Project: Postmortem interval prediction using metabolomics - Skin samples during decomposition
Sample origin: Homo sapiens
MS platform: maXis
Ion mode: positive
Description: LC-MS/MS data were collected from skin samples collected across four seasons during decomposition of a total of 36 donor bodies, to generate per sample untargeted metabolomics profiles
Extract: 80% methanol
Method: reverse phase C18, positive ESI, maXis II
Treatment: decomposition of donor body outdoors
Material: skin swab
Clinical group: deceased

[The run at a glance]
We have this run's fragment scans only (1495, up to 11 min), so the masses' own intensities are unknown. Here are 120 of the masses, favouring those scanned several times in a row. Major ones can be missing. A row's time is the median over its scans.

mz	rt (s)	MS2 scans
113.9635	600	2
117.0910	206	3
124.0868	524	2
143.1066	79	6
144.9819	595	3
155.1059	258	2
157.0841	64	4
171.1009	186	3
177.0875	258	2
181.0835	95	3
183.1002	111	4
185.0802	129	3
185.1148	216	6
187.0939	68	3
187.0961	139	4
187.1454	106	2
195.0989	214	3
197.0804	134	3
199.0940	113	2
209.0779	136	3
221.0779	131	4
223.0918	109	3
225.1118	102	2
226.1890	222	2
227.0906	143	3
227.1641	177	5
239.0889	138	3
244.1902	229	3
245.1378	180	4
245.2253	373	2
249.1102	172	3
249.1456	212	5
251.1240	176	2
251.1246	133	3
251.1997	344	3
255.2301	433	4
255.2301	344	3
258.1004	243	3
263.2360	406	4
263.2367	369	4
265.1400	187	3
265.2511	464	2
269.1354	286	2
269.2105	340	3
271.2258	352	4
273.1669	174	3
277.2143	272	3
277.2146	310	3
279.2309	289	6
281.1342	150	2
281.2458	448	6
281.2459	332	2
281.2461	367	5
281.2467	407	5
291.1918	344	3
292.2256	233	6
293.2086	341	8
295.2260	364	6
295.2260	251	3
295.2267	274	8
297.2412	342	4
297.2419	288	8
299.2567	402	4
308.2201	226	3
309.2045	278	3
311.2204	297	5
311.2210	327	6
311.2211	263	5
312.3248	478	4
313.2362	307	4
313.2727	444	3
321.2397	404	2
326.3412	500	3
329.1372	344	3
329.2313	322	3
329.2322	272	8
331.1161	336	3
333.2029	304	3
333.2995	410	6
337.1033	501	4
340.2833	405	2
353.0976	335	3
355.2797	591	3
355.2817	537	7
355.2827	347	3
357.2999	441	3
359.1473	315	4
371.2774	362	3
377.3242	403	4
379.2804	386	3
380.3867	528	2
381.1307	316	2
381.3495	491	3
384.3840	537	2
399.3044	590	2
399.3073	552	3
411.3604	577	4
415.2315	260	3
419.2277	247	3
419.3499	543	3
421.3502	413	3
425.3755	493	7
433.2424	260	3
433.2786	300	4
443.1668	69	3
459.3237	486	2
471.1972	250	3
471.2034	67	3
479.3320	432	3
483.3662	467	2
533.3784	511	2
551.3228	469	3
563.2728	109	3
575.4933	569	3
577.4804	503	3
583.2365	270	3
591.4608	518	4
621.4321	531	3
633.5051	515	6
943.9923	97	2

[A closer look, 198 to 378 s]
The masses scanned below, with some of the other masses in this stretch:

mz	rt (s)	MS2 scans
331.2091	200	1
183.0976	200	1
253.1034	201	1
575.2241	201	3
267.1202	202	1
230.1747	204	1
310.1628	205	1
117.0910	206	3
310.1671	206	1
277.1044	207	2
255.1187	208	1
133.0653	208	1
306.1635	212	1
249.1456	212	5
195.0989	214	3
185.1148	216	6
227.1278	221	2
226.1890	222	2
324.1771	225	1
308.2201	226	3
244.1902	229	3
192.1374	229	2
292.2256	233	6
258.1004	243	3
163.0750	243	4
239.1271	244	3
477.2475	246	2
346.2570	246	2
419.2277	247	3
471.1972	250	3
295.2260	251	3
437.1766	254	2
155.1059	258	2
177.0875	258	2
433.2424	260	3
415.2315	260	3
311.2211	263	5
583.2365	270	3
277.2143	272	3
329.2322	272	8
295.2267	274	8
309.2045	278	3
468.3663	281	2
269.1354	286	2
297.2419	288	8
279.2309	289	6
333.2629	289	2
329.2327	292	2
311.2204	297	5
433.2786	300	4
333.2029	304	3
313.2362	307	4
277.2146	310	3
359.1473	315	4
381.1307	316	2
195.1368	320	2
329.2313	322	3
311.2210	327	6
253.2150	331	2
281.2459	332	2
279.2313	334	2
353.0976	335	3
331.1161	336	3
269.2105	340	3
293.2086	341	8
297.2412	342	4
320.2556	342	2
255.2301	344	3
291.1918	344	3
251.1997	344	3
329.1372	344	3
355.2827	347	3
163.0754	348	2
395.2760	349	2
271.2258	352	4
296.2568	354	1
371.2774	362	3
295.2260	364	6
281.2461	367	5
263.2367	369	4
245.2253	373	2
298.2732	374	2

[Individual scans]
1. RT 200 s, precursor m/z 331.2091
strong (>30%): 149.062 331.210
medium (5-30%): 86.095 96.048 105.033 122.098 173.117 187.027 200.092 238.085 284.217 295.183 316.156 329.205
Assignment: Low-mass fragments fit 122.098 C8H12N+, 86.095 C5H12N+.

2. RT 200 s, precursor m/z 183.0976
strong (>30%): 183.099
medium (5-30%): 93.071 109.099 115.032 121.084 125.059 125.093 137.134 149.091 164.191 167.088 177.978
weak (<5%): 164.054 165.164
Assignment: Mass differences fit C2H2O3 to 109.099. Low-mass fragments fit 93.071 C7H9+.

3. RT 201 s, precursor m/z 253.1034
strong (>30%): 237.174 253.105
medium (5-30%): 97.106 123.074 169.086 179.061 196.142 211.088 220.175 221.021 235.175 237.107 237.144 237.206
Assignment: Ion formula probably C11H18NaO5+. This ion alone may not settle the call. Some main peaks are unassigned, so the spectrum may be mixed.

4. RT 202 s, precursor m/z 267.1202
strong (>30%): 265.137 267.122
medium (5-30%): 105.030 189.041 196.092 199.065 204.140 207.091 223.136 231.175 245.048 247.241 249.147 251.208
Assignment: Ion formula probably C12H20NaO5+. This ion alone may not settle the call.

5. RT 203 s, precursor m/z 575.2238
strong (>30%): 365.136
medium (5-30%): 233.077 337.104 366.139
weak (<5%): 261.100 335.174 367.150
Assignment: Likely formula C31H36O9 ([M+Na]+, ion C31H36NaO9+). A better scan would help confirm this.
Peak formulas, by exact mass:
233.077 C11H14NaO4+

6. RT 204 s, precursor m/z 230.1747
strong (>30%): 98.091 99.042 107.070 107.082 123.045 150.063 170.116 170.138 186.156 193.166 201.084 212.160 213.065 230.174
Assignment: Ion formula probably C12H24NO3+. Some main peaks are unassigned, so the spectrum may be mixed.

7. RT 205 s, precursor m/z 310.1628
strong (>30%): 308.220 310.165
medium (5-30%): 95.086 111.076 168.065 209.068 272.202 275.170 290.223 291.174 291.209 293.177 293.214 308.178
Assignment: Ion formula probably C14H25NNaO5+. This ion alone may not settle the call.

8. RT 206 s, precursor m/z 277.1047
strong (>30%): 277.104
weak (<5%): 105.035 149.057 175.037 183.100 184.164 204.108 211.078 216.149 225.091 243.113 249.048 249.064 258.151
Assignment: Ion formula probably C13H18NaO5+.

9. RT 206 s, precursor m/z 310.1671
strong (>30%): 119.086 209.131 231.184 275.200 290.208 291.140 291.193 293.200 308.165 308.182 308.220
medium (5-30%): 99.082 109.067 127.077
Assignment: Low-mass fragments fit 127.077 C7H11O2+, 99.082 C6H11O+.

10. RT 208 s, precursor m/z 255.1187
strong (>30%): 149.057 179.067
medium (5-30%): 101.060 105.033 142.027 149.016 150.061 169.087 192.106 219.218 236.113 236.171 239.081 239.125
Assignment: Not annotated.

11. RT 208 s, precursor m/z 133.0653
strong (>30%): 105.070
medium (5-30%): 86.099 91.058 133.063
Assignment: The ion is C9H9O+.
Peak formulas, by exact mass:
105.070 C8H9+ (loss of CO)
133.063 precursor

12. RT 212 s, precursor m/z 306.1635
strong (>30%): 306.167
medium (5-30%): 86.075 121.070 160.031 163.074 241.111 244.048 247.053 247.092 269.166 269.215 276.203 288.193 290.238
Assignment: Ion formula probably C15H25NNaO4+. This ion alone may not settle the call.

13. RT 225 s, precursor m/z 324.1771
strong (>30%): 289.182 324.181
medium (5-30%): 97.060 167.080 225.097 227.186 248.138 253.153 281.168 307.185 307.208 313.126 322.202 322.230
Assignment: Ion formula probably C15H27NNaO5+. This ion alone may not settle the call. Some main peaks are unassigned, so the spectrum may be mixed.

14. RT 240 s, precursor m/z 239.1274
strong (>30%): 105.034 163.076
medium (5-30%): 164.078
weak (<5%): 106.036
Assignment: Likely formula C13H18O4 ([M+H]+, ion C13H19O4+). Likely class: Benzene and substituted derivatives.
Peak formulas, by exact mass:
105.034 C7H5O+
163.076 C10H11O2+ (loss of C3H8O2)

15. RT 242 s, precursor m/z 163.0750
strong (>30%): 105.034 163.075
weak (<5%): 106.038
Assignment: The ion is C10H11O2+. May be an in-source fragment.
Peak formulas, by exact mass:
105.034 C7H5O+ (loss of C3H6O)
163.075 precursor

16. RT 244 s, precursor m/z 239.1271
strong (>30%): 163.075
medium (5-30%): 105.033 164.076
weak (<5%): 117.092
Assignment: Likely formula C13H18O4 ([M+H]+, ion C13H19O4+). Likely class: Benzene and substituted derivatives.
Peak formulas, by exact mass:
105.033 C7H5O+
163.075 C10H11O2+ (loss of C3H8O2)

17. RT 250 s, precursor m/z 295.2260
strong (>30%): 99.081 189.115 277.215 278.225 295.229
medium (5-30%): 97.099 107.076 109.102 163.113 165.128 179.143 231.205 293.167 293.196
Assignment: The ion is C18H31O3+.
Peak formulas, by exact mass:
99.081 C6H11O+
109.102 C8H13+
163.113 C11H15O+
165.128 C11H17O+
179.143 C12H19O+
277.215 C18H29O2+ (loss of H2O)
295.229 precursor

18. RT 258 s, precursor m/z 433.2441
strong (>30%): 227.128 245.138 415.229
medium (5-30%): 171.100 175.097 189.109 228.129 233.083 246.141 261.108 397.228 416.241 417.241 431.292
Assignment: Ion formula probably C21H37O9+.
Peak formulas, by exact mass:
171.100 C9H15O3+
175.097 C8H15O4+
227.128 C12H19O4+
233.083 C13H13O4+
245.138 C12H21O5+
415.229 C21H35O8+ (loss of H2O)

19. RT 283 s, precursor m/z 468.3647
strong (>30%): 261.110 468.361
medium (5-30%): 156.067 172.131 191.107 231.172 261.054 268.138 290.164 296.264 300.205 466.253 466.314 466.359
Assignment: No confident match or formula.

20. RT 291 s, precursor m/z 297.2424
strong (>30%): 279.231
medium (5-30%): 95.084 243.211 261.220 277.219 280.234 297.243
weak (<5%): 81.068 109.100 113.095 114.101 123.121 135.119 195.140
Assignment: The ion is C18H33O3+.
Peak formulas, by exact mass:
95.084 C7H11+
113.095 C7H13O+
195.140 C12H19O2+
243.211 C18H27+ (loss of 3 H2O)
261.220 C18H29O+ (loss of 2 H2O)
279.231 C18H31O2+ (loss of H2O)
297.243 precursor

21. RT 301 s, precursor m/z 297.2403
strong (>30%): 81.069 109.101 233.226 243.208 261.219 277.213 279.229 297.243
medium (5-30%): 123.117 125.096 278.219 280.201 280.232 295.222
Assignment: The ion is C18H33O3+.
Peak formulas, by exact mass:
81.069 C6H9+
109.101 C8H13+
123.117 C9H15+
125.096 C8H13O+
233.226 C17H29+ (loss of CH2O2 + H2O)
243.208 C18H27+ (loss of 3 H2O)
261.219 C18H29O+ (loss of 2 H2O)
279.229 C18H31O2+ (loss of H2O)
297.243 precursor

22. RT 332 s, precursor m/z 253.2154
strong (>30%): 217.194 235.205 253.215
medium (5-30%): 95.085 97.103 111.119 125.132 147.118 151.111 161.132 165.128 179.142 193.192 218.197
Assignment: The ion is C16H29O2+.
Peak formulas, by exact mass:
95.085 C7H11+
97.103 C7H13+
125.132 C9H17+
151.111 C10H15O+
165.128 C11H17O+ (loss of C5H12O)
179.142 C12H19O+ (loss of C4H10O)
217.194 C16H25+ (loss of 2 H2O)
235.205 C16H27O+ (loss of H2O)
253.215 precursor

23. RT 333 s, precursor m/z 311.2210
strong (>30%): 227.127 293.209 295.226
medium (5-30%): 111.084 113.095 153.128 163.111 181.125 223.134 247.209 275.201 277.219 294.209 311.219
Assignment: The ion is C18H31O4+.
Peak formulas, by exact mass:
113.095 C7H13O+
153.128 C10H17O+
163.111 C11H15O+
223.134 C13H19O3+ (loss of C5H12O)
227.127 C12H19O4+ (loss of C6H12)
247.209 C17H27O+ (loss of CH2O2 + H2O)
275.201 C18H27O2+ (loss of 2 H2O)
293.209 C18H29O3+ (loss of H2O)

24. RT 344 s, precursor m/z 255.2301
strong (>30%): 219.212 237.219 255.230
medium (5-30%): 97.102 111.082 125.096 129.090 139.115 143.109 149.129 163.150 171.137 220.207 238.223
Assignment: The ion is C16H31O2+.
Peak formulas, by exact mass:
97.102 C7H13+
111.082 C7H11O+
125.096 C8H13O+
129.090 C7H13O2+
171.137 C10H19O2+ (loss of C6H12)
219.212 C16H27+ (loss of 2 H2O)
237.219 C16H29O+ (loss of H2O)
255.230 precursor

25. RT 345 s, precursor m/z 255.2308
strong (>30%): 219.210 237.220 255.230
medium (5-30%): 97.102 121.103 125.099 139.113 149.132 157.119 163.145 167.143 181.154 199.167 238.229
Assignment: The ion is C16H31O2+.
Peak formulas, by exact mass:
97.102 C7H13+
139.113 C9H15O+
167.143 C11H19O+ (loss of C5H12O)
219.210 C16H27+ (loss of 2 H2O)
237.220 C16H29O+ (loss of H2O)
255.230 precursor

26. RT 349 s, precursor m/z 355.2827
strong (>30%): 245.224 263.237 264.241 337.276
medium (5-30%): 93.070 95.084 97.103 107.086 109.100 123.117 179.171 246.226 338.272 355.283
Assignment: The ion is C21H39O4+.
Peak formulas, by exact mass:
93.070 C7H9+
95.084 C7H11+
97.103 C7H13+
107.086 C8H11+
109.100 C8H13+
123.117 C9H15+
263.237 C18H31O+ (loss of C3H8O3)
337.276 C21H37O3+ (loss of H2O)
355.283 precursor

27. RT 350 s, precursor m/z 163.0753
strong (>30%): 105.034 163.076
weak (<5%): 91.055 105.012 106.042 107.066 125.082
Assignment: The ion is C10H11O2+. May be an in-source fragment.
Peak formulas, by exact mass:
91.055 C7H7+ (loss of C3H4O2)
105.034 C7H5O+ (loss of C3H6O)
163.076 precursor

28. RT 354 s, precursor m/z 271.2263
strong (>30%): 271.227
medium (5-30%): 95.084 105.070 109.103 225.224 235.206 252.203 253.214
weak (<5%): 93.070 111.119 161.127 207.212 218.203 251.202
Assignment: The ion is C16H31O3+.
Peak formulas, by exact mass:
93.070 C7H9+
95.084 C7H11+
105.070 C8H9+
109.103 C8H13+
207.212 C15H27+ (loss of CH2O2 + H2O)
225.224 C15H29O+ (loss of CH2O2)
235.206 C16H27O+ (loss of 2 H2O)
253.214 C16H29O2+ (loss of H2O)
271.227 precursor

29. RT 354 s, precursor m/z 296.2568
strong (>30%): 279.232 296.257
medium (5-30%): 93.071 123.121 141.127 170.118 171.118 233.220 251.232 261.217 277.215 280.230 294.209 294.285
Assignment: The ion is C18H34NO2+.
Peak formulas, by exact mass:
93.071 C7H9+
141.127 C9H17O+
170.118 C9H16NO2+
279.232 C18H31O2+ (loss of NH3)
280.230 C17H30NO2+ (loss of CH4)
296.257 precursor

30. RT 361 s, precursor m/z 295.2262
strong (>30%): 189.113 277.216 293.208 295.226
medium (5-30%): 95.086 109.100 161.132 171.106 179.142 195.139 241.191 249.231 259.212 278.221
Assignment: The ion is C18H31O3+. Likely class: Fatty Acyls.
Peak formulas, by exact mass:
95.086 C7H11+
109.100 C8H13+
161.132 C12H17+
179.142 C12H19O+
195.139 C12H19O2+
277.216 C18H29O2+ (loss of H2O)
295.226 precursor

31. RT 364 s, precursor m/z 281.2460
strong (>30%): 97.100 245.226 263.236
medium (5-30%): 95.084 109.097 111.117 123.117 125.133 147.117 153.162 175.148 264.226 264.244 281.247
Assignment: The ion is C18H33O2+. Likely class: Fatty Acyls.
Peak formulas, by exact mass:
95.084 C7H11+
97.100 C7H13+
111.117 C8H15+
123.117 C9H15+
125.133 C9H17+
147.117 C11H15+
153.162 C11H21+
245.226 C18H29+ (loss of 2 H2O)
263.236 C18H31O+ (loss of H2O)
281.247 precursor

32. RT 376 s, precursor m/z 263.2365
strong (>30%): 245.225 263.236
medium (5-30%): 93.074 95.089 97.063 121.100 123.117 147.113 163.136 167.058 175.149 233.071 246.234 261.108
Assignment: The ion is C18H31O+.
Peak formulas, by exact mass:
121.100 C9H13+
123.117 C9H15+
175.149 C13H19+ (loss of C5H12O)
245.225 C18H29+ (loss of H2O)
263.236 precursor

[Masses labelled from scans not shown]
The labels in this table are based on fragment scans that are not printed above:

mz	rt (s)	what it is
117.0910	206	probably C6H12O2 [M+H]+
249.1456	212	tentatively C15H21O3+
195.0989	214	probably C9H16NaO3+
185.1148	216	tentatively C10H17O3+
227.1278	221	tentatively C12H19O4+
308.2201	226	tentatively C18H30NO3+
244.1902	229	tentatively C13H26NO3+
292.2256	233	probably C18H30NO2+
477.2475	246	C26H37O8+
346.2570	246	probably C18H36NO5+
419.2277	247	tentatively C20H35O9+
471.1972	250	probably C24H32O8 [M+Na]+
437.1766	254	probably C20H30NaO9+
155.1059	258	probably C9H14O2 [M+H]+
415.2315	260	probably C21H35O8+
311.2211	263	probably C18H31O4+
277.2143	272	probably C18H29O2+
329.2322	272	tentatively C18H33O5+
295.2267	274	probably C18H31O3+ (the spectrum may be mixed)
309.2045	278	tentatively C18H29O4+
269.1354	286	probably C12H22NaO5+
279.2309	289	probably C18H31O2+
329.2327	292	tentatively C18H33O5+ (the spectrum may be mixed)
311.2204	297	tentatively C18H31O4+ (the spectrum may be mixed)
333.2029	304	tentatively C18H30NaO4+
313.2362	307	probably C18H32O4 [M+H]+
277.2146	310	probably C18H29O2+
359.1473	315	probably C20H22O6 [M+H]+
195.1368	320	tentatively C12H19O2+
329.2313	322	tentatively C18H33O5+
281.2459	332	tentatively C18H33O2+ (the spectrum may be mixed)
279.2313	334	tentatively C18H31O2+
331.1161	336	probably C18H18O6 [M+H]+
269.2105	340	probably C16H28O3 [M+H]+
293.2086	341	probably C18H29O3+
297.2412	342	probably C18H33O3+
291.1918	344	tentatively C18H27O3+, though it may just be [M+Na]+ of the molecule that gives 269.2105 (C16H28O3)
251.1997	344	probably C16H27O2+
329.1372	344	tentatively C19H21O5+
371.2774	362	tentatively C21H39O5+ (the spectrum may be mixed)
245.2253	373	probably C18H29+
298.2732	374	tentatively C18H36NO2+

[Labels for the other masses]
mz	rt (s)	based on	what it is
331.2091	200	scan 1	unlabelled
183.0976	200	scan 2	unlabelled
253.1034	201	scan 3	tentatively C11H18NaO5+ (the spectrum may be mixed)
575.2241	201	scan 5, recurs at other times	probably C31H36O9 [M+Na]+ (perhaps background, or a peak's tail)
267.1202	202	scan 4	tentatively C12H20NaO5+
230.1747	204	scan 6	tentatively C12H24NO3+ (the spectrum may be mixed)
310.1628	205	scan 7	tentatively C14H25NNaO5+
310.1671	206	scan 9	unlabelled
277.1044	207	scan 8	tentatively C13H18NaO5+
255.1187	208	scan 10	unlabelled
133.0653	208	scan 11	C9H9O+
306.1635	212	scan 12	tentatively C15H25NNaO4+
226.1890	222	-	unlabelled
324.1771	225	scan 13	tentatively C15H27NNaO5+ (the spectrum may be mixed)
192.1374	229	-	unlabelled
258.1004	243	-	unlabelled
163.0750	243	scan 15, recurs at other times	C10H11O2+ (perhaps background, or a peak's tail)
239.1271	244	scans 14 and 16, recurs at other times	probably C13H18O4 [M+H]+ (perhaps background, or a peak's tail)
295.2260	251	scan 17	C18H31O3+
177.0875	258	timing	probably [M+Na]+ of the molecule that gives 155.1059 (C9H14O2)
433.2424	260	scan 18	tentatively C21H37O9+
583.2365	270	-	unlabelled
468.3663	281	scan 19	unlabelled
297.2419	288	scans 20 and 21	C18H33O3+
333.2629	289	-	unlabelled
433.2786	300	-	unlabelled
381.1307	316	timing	probably [M+Na]+ of the molecule that gives 359.1473 (C20H22O6)
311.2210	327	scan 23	C18H31O4+
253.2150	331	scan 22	C16H29O2+
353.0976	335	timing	probably [M+Na]+ of the molecule that gives 331.1161 (C18H18O6)
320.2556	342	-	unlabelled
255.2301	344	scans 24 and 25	C16H31O2+
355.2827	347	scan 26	C21H39O4+
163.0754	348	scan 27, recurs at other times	C10H11O2+ (perhaps background, or a peak's tail)
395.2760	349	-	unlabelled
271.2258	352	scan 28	C16H31O3+
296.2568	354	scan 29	C18H34NO2+
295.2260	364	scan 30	C18H31O3+
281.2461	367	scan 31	C18H33O2+
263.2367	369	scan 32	C18H31O+

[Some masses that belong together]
- At 258 s, 2 masses probably come from one molecule, C9H14O2: 155.1059 [M+H]+ and 177.0875 [M+Na]+.
- At 315 s, 2 masses probably come from one molecule, C20H22O6: 359.1473 [M+H]+ and 381.1307 [M+Na]+.
- At 336 s, 2 masses probably come from one molecule, C18H18O6: 331.1161 [M+H]+ and 353.0976 [M+Na]+.